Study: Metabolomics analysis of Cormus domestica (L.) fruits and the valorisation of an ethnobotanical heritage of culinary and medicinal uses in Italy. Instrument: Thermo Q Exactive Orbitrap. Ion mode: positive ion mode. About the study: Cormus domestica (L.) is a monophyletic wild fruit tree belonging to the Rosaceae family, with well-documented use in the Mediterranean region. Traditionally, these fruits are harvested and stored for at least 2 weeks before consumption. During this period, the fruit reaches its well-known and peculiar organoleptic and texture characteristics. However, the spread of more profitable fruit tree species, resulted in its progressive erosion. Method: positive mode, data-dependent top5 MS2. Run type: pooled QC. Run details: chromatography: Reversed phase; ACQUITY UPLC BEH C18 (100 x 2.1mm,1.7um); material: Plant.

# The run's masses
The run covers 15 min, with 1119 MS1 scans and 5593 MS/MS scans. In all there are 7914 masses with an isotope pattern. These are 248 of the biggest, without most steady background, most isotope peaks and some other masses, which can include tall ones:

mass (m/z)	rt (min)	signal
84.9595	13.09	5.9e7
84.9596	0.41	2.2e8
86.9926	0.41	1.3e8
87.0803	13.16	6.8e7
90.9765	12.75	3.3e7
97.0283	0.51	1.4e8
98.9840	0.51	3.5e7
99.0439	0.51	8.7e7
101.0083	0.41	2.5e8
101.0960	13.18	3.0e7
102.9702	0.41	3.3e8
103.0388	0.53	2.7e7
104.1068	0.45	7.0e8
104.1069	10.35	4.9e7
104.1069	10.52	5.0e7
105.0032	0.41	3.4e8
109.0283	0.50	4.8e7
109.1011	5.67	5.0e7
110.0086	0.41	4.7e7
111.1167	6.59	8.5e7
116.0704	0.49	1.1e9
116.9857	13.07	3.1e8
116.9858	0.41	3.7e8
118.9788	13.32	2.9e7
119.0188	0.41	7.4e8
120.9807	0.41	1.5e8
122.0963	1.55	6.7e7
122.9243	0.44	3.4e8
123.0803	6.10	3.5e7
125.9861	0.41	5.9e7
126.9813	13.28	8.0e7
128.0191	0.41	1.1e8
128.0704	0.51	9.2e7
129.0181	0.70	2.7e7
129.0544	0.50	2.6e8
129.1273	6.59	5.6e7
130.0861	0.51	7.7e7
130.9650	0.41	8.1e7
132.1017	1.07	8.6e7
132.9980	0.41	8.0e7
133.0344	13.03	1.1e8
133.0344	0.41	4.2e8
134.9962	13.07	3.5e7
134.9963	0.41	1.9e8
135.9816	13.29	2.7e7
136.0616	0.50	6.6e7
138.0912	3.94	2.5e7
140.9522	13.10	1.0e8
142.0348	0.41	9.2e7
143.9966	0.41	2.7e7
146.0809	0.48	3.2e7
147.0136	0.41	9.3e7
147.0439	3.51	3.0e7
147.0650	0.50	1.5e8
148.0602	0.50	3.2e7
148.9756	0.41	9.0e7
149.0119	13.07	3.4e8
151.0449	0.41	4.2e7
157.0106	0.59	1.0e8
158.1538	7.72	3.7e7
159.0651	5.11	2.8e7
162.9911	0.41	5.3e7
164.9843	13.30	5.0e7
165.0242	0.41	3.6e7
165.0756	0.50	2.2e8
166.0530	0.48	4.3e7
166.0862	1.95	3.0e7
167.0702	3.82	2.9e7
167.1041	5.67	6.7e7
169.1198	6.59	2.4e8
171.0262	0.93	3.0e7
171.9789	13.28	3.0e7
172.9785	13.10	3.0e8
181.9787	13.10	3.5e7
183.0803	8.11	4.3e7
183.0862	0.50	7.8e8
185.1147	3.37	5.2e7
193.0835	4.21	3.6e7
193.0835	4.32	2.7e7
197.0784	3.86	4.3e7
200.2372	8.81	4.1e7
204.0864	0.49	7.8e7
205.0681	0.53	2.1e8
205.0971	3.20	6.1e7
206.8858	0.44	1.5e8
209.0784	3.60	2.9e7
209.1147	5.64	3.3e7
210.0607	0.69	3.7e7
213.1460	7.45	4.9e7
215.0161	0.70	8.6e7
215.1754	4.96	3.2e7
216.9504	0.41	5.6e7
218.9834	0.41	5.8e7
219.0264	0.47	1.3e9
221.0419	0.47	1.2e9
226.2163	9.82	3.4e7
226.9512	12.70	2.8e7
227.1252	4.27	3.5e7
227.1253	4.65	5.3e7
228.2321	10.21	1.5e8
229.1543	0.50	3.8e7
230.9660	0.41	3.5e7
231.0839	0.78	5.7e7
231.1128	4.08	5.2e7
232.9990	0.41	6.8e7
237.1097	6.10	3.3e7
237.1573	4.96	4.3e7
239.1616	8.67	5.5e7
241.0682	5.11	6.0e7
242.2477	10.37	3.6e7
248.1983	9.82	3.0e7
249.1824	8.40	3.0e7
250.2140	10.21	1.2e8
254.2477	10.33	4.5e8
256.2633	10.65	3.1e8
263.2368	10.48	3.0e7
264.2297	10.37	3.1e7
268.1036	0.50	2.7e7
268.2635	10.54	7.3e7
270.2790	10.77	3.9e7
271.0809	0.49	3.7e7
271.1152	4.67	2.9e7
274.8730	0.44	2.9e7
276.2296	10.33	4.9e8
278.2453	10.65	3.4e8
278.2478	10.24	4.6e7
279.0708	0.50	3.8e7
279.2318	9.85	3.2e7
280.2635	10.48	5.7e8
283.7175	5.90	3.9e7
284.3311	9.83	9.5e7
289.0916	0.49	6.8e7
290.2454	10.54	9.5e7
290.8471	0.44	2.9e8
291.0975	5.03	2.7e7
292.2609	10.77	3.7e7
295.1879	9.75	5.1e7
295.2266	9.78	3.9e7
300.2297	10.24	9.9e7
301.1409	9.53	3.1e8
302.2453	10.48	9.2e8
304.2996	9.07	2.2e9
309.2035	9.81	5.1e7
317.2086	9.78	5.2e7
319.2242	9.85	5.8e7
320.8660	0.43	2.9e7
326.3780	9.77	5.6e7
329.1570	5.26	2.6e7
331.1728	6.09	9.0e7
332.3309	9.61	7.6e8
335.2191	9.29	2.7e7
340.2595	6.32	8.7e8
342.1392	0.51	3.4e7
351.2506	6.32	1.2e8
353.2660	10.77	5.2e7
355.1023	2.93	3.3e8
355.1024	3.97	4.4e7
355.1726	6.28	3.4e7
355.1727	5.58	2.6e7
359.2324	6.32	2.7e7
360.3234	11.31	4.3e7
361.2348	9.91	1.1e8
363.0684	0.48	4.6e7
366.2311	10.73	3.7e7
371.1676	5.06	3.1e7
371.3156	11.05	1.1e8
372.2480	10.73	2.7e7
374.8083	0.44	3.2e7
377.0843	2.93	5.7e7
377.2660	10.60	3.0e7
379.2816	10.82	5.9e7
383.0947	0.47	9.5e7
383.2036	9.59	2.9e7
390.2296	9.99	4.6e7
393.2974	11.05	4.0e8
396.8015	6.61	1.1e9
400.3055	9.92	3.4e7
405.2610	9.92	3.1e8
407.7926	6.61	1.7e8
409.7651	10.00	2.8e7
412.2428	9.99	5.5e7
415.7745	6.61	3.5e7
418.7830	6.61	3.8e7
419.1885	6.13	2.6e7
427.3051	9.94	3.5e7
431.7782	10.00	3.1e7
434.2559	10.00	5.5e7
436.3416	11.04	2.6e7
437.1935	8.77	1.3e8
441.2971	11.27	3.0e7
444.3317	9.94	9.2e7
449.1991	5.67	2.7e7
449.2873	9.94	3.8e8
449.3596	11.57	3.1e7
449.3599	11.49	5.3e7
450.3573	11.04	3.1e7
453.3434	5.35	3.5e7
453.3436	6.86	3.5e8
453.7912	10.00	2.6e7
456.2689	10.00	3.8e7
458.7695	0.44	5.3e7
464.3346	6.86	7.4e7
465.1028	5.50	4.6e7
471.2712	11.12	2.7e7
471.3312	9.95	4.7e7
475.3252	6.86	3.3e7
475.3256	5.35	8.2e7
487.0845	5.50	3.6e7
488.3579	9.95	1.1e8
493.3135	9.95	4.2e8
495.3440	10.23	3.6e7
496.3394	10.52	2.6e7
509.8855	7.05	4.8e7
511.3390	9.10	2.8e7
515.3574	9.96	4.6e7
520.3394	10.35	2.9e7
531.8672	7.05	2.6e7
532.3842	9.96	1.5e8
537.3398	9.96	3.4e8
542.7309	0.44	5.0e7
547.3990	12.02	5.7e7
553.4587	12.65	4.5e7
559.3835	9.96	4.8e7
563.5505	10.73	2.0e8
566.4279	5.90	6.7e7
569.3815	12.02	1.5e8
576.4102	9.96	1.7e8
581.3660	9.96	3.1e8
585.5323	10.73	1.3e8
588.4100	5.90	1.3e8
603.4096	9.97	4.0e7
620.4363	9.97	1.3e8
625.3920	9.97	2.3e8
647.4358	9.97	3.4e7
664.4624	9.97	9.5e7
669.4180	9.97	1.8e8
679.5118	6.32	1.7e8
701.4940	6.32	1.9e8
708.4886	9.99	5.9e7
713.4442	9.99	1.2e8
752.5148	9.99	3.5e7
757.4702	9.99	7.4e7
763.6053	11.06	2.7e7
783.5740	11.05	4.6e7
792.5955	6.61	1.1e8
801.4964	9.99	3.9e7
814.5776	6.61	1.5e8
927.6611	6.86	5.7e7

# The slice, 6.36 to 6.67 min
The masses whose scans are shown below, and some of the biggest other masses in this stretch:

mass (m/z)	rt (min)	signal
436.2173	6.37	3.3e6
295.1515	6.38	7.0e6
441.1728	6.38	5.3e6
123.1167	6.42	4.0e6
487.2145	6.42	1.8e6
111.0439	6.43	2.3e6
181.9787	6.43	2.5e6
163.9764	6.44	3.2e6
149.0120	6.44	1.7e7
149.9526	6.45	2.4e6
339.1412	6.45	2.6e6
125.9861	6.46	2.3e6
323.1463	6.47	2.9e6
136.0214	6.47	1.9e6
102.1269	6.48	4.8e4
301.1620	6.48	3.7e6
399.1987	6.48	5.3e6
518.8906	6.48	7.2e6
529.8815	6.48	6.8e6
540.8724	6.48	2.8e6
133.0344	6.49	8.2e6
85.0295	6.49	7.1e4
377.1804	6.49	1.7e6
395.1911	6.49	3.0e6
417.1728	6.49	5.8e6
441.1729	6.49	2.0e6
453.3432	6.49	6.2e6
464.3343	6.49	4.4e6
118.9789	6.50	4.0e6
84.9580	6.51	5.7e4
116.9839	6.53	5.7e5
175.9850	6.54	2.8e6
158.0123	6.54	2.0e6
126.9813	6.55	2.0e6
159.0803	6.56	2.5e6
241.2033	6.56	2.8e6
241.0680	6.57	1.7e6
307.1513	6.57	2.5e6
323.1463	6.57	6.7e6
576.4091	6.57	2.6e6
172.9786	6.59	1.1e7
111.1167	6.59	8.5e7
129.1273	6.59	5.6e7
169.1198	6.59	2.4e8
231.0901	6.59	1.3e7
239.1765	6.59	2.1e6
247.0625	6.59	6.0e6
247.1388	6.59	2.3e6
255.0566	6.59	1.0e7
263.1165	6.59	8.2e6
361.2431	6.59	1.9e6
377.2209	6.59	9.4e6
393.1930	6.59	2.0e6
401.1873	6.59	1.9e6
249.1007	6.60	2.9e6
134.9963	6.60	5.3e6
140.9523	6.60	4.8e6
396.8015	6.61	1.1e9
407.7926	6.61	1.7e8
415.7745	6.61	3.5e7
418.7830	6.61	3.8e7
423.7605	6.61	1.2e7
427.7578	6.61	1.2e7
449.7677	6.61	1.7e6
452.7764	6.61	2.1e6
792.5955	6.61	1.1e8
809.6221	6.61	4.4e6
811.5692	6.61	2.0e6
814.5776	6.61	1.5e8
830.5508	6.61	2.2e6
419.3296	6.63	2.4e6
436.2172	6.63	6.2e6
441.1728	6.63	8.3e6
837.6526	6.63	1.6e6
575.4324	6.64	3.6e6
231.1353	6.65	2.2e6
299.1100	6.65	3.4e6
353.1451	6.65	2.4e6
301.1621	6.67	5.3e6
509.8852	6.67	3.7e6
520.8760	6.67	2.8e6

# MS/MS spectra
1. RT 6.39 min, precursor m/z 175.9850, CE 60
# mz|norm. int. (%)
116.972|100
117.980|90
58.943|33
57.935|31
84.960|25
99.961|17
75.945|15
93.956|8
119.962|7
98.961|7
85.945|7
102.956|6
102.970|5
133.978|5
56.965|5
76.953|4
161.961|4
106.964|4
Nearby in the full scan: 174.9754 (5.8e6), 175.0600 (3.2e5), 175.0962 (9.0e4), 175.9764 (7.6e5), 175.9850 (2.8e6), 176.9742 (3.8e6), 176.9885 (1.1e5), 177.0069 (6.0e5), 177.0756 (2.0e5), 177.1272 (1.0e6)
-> Reads as inorganic or metal-containing ion. Confidence 0.80.

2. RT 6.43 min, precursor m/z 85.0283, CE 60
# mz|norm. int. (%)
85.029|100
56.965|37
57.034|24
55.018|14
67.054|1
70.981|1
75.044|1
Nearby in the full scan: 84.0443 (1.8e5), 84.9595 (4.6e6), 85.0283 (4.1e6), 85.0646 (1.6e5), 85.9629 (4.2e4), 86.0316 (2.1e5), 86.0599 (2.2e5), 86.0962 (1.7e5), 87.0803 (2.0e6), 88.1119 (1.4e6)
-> The ion is C4H5O2+. Confidence 0.99. The spectrum may be mixed.
Fragment ions:
- m/z 85.029 C4H5O2+ precursor
- m/z 57.034 C3H5O+ loss of CO
- m/z 55.018 C3H3O+ loss of CH2O

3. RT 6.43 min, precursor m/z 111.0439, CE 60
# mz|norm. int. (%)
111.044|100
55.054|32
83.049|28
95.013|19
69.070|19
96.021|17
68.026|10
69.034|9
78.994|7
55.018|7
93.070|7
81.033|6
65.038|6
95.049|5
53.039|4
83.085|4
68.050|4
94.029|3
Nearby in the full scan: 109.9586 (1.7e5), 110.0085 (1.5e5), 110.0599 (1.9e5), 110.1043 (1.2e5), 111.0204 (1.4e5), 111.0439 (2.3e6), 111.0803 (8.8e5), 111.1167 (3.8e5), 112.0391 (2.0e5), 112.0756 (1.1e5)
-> Likely formula C6H6O2 ([M+H]+, ion C6H7O2+). Confidence 0.84.
Fragment ions:
- m/z 111.044 C6H7O2+ precursor
- m/z 96.021 C5H4O2+•
- m/z 95.013 C5H3O2+ loss of CH4
- m/z 83.049 C5H7O+ loss of CO
- m/z 81.033 C5H5O+ loss of CH2O
- m/z 69.034 C4H5O+ loss of C2H2O
- m/z 65.038 C5H5+ loss of CH2O2
- m/z 55.054 C4H7+ loss of C2O2
- m/z 55.018 C3H3O+ loss of C3H4O
- m/z 53.039 C4H5+ loss of C2H2O2
Ranked candidates for C6H6O2 [M+H]+:
- 2-Acetylfuran, CC(=O)c1ccco1 0.06
- Hydroquinone, Oc1ccc(O)cc1 0.06
- Resorcinol, Oc1cccc(O)c1 0.06
- Catechol, Oc1ccccc1O 0.04
- other 0.78

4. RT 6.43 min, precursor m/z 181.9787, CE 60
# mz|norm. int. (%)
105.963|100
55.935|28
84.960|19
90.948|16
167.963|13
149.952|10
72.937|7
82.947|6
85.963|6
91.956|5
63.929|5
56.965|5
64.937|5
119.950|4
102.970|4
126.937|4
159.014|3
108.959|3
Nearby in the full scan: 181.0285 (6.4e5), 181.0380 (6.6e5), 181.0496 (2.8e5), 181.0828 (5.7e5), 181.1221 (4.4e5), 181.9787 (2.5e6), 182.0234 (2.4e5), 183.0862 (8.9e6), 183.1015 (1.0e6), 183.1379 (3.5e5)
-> Reads as inorganic or metal-containing ion. Confidence 0.80.

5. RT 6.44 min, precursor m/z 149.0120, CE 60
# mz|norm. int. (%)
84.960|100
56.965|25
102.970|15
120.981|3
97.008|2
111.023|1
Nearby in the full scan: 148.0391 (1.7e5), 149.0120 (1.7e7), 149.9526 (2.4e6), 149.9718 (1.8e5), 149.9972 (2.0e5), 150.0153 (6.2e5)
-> Likely calcium adduct ion: CaC3H9O4+. Confidence 0.96.

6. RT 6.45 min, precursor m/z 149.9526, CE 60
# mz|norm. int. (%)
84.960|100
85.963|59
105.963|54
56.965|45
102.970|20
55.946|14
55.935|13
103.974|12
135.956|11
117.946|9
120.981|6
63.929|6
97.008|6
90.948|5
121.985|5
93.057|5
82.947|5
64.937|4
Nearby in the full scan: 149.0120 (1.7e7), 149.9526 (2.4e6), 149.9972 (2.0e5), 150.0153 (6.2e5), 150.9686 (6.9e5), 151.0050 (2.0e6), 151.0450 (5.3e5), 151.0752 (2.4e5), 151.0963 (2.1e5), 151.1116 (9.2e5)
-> Reads as inorganic or metal-containing ion. Confidence 0.80.

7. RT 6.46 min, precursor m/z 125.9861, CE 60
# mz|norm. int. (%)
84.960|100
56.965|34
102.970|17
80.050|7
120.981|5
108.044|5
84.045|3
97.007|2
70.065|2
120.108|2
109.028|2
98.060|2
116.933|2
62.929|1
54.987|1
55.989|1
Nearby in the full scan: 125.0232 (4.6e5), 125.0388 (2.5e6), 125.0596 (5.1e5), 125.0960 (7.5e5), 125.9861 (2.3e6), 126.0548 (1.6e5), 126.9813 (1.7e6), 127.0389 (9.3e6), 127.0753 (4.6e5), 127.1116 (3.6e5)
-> Likely calcium adduct ion: CaC3H4NO2+. Confidence 0.65.

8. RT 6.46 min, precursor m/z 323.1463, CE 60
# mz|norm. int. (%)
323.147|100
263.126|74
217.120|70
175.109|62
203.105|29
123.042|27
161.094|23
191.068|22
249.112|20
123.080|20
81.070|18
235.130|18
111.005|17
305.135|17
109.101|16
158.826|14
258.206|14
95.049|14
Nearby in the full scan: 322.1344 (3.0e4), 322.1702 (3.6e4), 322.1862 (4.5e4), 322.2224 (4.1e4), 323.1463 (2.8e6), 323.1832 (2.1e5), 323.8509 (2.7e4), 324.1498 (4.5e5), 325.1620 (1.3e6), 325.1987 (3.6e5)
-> Likely formula C15H24O6 ([M+Na]+, ion C15H24NaO6+). Confidence 0.80.
Fragment ions:
- m/z 323.147 C15H24NaO6+ precursor
- m/z 305.135 C15H22NaO5+ loss of H2O
- m/z 263.126 C13H20NaO4+ loss of C2H4O2
- m/z 249.112 C14H17O4+
- m/z 235.130 C12H20NaO3+ loss of C3H4O3
- m/z 217.120 C12H18NaO2+ loss of C3H6O4
- m/z 203.105 C11H16NaO2+ loss of C4H8O4
- m/z 191.068 C9H12NaO3+ loss of C6H12O3
- m/z 175.109 C10H16NaO+ loss of C5H8O5
- m/z 161.094 C9H14NaO+ loss of C6H10O5
- m/z 123.080 C8H11O+
- m/z 123.042 C5H8NaO2+
- m/z 111.005 C3H4NaO3+
- m/z 109.101 C8H13+
- m/z 95.049 C6H7O+
- m/z 81.070 C6H9+

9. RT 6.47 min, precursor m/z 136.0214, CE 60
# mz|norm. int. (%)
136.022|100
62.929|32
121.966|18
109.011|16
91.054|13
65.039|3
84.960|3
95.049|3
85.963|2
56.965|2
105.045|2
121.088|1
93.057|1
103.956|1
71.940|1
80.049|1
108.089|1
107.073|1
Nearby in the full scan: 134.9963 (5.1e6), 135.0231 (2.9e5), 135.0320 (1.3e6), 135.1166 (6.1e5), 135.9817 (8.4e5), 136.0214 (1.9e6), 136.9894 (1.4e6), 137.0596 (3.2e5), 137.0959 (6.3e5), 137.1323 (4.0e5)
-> Best ion formula, uncertain: C7H6NS+.

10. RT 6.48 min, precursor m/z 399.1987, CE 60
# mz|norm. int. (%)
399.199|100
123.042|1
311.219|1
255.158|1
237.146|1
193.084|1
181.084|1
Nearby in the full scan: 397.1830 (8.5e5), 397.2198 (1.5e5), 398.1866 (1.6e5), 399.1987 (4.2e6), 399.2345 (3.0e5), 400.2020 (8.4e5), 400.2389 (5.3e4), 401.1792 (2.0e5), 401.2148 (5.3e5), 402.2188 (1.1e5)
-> Best ion formula, uncertain: C18H32NaO8+. Confidence 0.82.
Fragment ions:
- m/z 399.199 C18H32NaO8+ precursor
- m/z 311.219 C16H32NaO4+ loss of C2O4
- m/z 237.146 C12H22NaO3+ loss of C6H10O5
- m/z 193.084 C9H14NaO3+
- m/z 181.084 C8H14NaO3+
- m/z 123.042 C5H8NaO2+

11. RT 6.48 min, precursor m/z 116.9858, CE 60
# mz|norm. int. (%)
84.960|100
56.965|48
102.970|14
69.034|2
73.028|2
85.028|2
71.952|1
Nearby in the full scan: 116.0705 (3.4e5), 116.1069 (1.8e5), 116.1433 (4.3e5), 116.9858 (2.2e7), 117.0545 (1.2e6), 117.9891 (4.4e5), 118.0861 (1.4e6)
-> Reads as inorganic or metal-containing ion. Confidence 0.80.

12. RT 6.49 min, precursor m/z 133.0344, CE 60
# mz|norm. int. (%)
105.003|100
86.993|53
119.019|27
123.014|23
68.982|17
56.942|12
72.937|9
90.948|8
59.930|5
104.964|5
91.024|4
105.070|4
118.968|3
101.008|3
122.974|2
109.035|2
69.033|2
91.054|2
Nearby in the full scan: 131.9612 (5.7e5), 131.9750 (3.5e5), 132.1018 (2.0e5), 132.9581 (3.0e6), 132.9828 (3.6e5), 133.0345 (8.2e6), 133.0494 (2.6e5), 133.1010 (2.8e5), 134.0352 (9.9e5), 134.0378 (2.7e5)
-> Likely magnesium adduct ion: MgC3H9O4+. Confidence 0.97.

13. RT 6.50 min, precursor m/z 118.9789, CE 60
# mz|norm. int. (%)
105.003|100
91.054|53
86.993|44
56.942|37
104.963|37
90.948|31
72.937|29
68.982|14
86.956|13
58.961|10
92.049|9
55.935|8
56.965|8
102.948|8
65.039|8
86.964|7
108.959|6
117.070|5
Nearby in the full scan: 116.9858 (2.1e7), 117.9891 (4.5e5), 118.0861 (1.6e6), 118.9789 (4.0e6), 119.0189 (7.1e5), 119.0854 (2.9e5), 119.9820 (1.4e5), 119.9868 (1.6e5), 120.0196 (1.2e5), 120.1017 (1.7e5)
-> Precursor loses C2H4 to 90.948, C2H6O to 72.937.

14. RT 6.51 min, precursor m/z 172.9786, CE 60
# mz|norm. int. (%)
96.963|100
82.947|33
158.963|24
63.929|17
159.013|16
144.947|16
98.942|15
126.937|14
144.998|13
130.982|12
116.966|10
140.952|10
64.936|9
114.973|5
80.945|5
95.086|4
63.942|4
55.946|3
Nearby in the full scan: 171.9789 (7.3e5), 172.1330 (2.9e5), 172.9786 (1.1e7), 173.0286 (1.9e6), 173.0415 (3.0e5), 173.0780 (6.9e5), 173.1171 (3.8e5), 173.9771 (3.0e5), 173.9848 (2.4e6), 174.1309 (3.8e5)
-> Reads as inorganic or metal-containing ion. Confidence 0.80.

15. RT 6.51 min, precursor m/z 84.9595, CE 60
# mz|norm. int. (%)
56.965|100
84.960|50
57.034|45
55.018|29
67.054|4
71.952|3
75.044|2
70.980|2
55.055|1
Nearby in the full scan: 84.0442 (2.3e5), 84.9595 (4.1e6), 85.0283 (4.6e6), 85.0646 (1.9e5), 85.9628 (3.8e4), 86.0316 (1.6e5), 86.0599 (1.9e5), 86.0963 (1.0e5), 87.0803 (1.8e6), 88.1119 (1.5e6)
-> Reads as inorganic or metal-containing ion. Confidence 0.80. The spectrum may be mixed.

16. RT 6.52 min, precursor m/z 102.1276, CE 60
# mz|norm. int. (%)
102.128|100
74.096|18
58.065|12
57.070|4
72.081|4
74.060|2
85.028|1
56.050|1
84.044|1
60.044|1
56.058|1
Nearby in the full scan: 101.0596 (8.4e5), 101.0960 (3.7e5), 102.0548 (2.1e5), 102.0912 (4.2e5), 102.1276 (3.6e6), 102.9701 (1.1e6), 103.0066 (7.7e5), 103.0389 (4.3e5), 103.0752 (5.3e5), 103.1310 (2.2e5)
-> Tentatively Triethylamine, CCN(CC)CC (C6H15N, [M+H]+). Confidence 0.62. Likely class: Organonitrogen compounds.
Fragment ions:
- m/z 102.128 C6H16N+ precursor
- m/z 74.096 C4H12N+ loss of C2H4
- m/z 72.081 C4H10N+ loss of C2H6
- m/z 58.065 C3H8N+ loss of C3H8
- m/z 57.070 C4H9+ loss of C2H7N
Ranked candidates for C6H15N [M+H]+:
- Triethylamine, CCN(CC)CC 0.62
- other 0.38

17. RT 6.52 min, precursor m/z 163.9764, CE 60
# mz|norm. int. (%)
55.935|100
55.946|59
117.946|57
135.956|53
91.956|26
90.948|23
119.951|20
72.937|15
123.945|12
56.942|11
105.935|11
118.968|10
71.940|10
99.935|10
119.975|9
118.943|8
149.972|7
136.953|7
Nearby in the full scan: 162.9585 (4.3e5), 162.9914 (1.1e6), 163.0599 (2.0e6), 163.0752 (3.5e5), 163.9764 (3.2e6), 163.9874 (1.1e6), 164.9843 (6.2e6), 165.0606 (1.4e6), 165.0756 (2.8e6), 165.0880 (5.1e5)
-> Reads as inorganic or metal-containing ion. Confidence 0.80.

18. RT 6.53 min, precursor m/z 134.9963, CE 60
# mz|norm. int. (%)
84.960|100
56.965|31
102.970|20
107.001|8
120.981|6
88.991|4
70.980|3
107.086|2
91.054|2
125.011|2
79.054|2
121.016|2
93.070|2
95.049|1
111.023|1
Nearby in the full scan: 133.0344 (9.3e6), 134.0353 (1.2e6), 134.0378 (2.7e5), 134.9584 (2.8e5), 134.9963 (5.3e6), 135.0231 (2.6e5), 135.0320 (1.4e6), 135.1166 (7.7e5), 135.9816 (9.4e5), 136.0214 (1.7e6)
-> Likely calcium adduct ion: CaC2H7O4+. Confidence 0.78.

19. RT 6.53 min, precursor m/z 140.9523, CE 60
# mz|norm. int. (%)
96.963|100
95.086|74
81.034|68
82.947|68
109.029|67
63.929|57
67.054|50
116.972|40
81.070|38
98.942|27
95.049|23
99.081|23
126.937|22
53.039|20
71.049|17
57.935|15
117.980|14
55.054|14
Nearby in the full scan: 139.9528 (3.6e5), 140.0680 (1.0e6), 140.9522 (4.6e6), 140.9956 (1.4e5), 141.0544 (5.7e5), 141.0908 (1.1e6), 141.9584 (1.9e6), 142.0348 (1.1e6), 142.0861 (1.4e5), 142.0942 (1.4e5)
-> Precursor loses C2H2O to 98.942, CO2 to 96.963.

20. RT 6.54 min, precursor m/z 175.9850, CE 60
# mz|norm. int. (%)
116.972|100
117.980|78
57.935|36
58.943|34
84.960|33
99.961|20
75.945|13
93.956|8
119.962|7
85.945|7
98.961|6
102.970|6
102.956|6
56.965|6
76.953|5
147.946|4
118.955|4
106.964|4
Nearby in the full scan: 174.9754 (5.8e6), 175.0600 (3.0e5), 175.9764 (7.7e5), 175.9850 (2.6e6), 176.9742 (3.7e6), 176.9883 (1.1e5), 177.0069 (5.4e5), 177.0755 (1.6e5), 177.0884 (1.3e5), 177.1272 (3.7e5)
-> Reads as inorganic or metal-containing ion. Confidence 0.80.

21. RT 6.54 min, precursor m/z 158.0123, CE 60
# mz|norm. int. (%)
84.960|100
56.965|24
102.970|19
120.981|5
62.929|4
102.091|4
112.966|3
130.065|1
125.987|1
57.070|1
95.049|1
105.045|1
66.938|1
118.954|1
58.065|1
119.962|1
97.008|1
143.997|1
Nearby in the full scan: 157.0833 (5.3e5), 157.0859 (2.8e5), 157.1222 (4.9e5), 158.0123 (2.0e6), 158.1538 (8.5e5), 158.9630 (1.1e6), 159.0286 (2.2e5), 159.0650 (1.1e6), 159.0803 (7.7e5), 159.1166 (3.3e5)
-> Reads as inorganic or metal-containing ion. Confidence 0.80.

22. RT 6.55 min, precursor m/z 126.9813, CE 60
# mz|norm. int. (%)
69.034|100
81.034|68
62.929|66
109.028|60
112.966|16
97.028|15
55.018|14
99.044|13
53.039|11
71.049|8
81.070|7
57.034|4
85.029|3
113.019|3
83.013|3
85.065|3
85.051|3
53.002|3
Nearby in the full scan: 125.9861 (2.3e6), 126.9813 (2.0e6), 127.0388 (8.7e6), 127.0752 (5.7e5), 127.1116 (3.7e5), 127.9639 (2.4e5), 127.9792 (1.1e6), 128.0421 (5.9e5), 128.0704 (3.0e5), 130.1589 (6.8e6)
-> Likely copper adduct ion: CuC2H8O2+. A better scan would help confirm this. Confidence 0.85. The spectrum may be mixed.

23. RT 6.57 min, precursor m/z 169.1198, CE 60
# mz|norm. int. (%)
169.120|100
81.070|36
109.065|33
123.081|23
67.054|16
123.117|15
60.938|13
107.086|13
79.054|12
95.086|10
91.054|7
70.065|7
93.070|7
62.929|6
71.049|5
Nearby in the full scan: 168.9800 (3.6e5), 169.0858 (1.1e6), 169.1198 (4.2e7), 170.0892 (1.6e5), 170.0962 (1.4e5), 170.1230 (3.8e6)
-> Low-mass fragments fit 123.081 C8H11O+, 109.065 C7H9O+, 95.086 C7H11+, 93.070 C7H9+.

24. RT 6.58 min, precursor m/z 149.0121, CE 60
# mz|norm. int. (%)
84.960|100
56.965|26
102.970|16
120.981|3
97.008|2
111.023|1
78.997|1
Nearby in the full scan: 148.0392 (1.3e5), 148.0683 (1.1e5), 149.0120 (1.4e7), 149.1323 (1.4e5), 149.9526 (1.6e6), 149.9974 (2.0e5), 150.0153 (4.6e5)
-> Likely calcium adduct ion: CaC3H9O4+. Confidence 0.96.

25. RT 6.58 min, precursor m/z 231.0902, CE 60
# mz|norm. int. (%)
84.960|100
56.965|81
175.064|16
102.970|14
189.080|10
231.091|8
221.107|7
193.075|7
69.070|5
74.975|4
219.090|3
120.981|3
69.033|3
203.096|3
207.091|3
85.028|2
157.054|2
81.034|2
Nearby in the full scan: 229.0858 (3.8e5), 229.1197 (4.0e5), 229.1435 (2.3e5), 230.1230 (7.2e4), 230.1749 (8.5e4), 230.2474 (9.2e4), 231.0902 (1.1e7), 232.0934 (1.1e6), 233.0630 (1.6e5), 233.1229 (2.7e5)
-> Likely calcium adduct ion: CaC9H19O4+. Confidence 0.67.

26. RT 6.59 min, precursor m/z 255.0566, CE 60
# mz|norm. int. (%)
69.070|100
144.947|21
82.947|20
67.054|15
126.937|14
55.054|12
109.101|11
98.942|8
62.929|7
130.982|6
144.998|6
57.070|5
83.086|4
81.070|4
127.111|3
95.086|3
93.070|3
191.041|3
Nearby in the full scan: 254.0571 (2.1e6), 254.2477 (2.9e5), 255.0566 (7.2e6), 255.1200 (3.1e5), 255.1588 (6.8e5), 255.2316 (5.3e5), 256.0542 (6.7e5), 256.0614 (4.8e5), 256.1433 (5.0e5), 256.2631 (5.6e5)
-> Low-mass fragments fit 55.054 C4H7+. Tentative formulas, best first: C15H12O2P+, score 0.13.

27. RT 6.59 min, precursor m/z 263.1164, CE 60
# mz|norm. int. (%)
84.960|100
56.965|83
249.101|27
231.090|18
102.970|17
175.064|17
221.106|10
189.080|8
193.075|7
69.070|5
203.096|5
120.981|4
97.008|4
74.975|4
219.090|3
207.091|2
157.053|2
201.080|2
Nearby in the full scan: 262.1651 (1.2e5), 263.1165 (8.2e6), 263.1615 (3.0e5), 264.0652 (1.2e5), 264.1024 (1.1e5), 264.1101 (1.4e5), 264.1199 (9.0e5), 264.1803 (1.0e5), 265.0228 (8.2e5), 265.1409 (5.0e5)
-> Likely calcium adduct ion: CaC10H23O5+. Confidence 0.82.

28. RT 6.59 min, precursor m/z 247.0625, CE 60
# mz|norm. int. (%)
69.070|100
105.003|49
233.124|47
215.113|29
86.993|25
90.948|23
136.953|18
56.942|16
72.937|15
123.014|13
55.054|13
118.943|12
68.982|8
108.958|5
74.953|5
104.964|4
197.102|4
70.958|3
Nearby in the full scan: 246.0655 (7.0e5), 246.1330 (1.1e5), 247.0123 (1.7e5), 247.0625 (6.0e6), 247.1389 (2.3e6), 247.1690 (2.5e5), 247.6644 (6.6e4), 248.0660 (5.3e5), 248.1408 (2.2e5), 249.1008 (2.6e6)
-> Low-mass fragments fit 69.070 C5H9+, 55.054 C4H7+.

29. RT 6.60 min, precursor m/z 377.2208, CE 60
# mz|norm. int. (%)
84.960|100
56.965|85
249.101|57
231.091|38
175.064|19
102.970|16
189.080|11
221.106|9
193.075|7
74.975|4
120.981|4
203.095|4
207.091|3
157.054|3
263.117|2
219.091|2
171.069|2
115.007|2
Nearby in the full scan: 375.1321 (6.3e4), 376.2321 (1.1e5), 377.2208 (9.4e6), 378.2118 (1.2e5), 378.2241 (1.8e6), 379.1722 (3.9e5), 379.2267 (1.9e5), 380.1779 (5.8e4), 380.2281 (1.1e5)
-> Likely calcium adduct ion: CaC17H37O6+. Confidence 0.73.

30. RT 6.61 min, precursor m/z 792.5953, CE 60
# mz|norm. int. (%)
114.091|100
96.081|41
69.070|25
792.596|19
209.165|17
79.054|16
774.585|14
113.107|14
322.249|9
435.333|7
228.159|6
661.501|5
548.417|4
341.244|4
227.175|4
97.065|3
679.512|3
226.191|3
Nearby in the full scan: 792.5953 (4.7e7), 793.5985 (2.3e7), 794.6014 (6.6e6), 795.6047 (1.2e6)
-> Best ion formula, uncertain: C42H78N7O7+. Confidence 0.54.
Fragment ions:
- m/z 792.596 C42H78N7O7+ precursor
- m/z 774.585 C42H76N7O6+ loss of H2O
- m/z 661.501 C36H65N6O5+ loss of C6H13NO2
- m/z 548.417 C30H54N5O4+
- m/z 322.249 C18H32N3O2+
- m/z 228.159 C12H22NO3+
- m/z 209.165 C12H21N2O+
- m/z 114.091 C6H12NO+
- m/z 113.107 C6H13N2+
- m/z 96.081 C6H10N+
- m/z 79.054 C6H7+
- m/z 69.070 C5H9+
Ranked candidates for C42H77N7O7 [M+H]+:
- O=C1CCCCCNC(=O)CCCCCNC(=O)CCCCCNC(=O)CCCCCNC(=O)CCCCCNC(=O)CCCCCNC(=O)CCCCCN1 0.38
- other 0.62

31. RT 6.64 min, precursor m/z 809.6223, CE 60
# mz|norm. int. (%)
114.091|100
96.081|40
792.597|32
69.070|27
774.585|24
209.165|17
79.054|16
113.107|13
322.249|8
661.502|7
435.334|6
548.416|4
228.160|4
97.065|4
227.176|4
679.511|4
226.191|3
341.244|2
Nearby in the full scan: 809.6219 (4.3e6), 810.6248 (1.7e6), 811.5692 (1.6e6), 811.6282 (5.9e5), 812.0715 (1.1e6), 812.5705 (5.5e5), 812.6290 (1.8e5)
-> Comes out with scan 30, and together they fit one molecule, C42H77N7O7, as [M+H]+ there and [M+NH4]+ here. That would make the ion C42H81N8O7+.
Fragment ions:
- m/z 792.597 C42H78N7O7+ loss of NH3
- m/z 774.585 C42H76N7O6+ loss of H2O + NH3
- m/z 661.502 C36H65N6O5+ loss of C6H16N2O2
- m/z 435.334 C24H43N4O3+
- m/z 322.249 C18H32N3O2+
- m/z 228.160 C12H22NO3+
- m/z 209.165 C12H21N2O+
- m/z 114.091 C6H12NO+
- m/z 113.107 C6H13N2+
- m/z 96.081 C6H10N+
- m/z 79.054 C6H7+
- m/z 69.070 C5H9+
Ranked candidates for C42H77N7O7 [M+NH4]+:
- O=C1CCCCCNC(=O)CCCCCNC(=O)CCCCCNC(=O)CCCCCNC(=O)CCCCCNC(=O)CCCCCNC(=O)CCCCCN1 0.23
- other 0.77

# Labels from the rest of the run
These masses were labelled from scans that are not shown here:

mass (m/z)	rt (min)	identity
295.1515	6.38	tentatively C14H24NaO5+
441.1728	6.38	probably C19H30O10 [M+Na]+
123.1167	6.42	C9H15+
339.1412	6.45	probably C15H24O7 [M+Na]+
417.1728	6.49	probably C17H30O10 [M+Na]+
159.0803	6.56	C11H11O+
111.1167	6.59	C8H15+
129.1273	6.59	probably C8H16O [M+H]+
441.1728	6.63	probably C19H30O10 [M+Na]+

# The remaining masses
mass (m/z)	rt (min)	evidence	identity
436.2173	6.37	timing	probably [M+NH4]+ of the molecule that gives 441.1728 (C19H30O10)
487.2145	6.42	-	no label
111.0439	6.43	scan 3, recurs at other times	probably C6H6O2 [M+H]+ (perhaps background, or a peak's tail)
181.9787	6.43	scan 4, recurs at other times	probably an inorganic or metal-containing ion (perhaps background, or a peak's tail)
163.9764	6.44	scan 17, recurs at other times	probably an inorganic or metal-containing ion (perhaps background, or a peak's tail)
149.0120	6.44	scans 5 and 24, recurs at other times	probably a calcium adduct ion (perhaps background, or a peak's tail)
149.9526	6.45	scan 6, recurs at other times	probably an inorganic or metal-containing ion (perhaps background, or a peak's tail)
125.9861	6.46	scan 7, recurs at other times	probably a calcium adduct ion (perhaps background, or a peak's tail)
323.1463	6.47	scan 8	probably C15H24O6 [M+Na]+
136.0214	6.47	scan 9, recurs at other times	tentatively C7H6NS+ (perhaps background, or a peak's tail)
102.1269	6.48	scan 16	tentatively Triethylamine, C6H15N [M+H]+, usually a lab contaminant
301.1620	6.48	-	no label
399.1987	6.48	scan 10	tentatively C18H32NaO8+
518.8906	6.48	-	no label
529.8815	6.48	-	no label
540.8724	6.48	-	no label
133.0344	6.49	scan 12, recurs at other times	probably a magnesium adduct ion (perhaps background, or a peak's tail)
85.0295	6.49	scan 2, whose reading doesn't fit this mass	no label
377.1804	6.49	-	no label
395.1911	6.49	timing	probably [M+H]+ of the molecule that gives 417.1728 (C17H30O10)
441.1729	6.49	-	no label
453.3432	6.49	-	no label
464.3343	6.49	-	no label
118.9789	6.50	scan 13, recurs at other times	no label (perhaps background, or a peak's tail)
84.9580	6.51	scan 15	probably an inorganic or metal-containing ion
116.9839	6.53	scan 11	probably an inorganic or metal-containing ion
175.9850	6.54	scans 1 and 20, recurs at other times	probably an inorganic or metal-containing ion (perhaps background, or a peak's tail)
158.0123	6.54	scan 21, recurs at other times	probably an inorganic or metal-containing ion (perhaps background, or a peak's tail)
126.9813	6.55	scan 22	probably a copper adduct ion
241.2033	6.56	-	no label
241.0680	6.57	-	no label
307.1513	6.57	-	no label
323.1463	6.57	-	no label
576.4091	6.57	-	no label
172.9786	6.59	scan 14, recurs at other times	probably an inorganic or metal-containing ion (perhaps background, or a peak's tail)
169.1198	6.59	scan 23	no label
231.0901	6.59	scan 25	probably a calcium adduct ion
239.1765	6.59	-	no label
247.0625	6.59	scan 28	no label
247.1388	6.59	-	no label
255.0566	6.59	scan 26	no label
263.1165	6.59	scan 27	probably a calcium adduct ion
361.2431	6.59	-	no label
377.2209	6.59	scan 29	probably a calcium adduct ion
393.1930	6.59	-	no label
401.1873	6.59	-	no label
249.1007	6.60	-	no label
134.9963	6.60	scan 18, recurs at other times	probably a calcium adduct ion (perhaps background, or a peak's tail)
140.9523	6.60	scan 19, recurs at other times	no label (perhaps background, or a peak's tail)
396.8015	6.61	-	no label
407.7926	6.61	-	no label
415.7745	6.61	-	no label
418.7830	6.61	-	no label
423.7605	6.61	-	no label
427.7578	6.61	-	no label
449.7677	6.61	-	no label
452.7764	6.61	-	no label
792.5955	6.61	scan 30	tentatively C42H78N7O7+, which with 814.5776, 809.6221 and 830.5508 fits [M+H]+ of C42H77N7O7
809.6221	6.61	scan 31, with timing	probably [M+NH4]+ of the molecule that gives 792.5955 (tentatively C42H77N7O7)
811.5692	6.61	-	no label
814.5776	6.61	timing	probably [M+Na]+ of the molecule that gives 792.5955 (tentatively C42H77N7O7)
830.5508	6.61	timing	probably [M+K]+ of the molecule that gives 792.5955 (tentatively C42H77N7O7)
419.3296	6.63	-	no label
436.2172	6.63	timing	probably [M+NH4]+ of the molecule that gives 441.1728 (C19H30O10)
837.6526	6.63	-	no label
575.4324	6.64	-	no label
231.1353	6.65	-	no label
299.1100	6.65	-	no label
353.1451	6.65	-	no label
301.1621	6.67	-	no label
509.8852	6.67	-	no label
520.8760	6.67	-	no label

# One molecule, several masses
- At 6.38 min, 2 masses probably come from one molecule, C19H30O10: 441.1728 [M+Na]+ and 436.2173 [M+NH4]+.
- At 6.49 min, 2 masses probably come from one molecule, C17H30O10: 417.1728 [M+Na]+ and 395.1911 [M+H]+.
- At 6.61 min, 4 masses probably come from one molecule, C42H77N7O7: 792.5955 [M+H]+, 814.5776 [M+Na]+, 809.6221 [M+NH4]+ and 830.5508 [M+K]+.
- At 6.63 min, 2 masses probably come from one molecule, C19H30O10: 441.1728 [M+Na]+ and 436.2172 [M+NH4]+.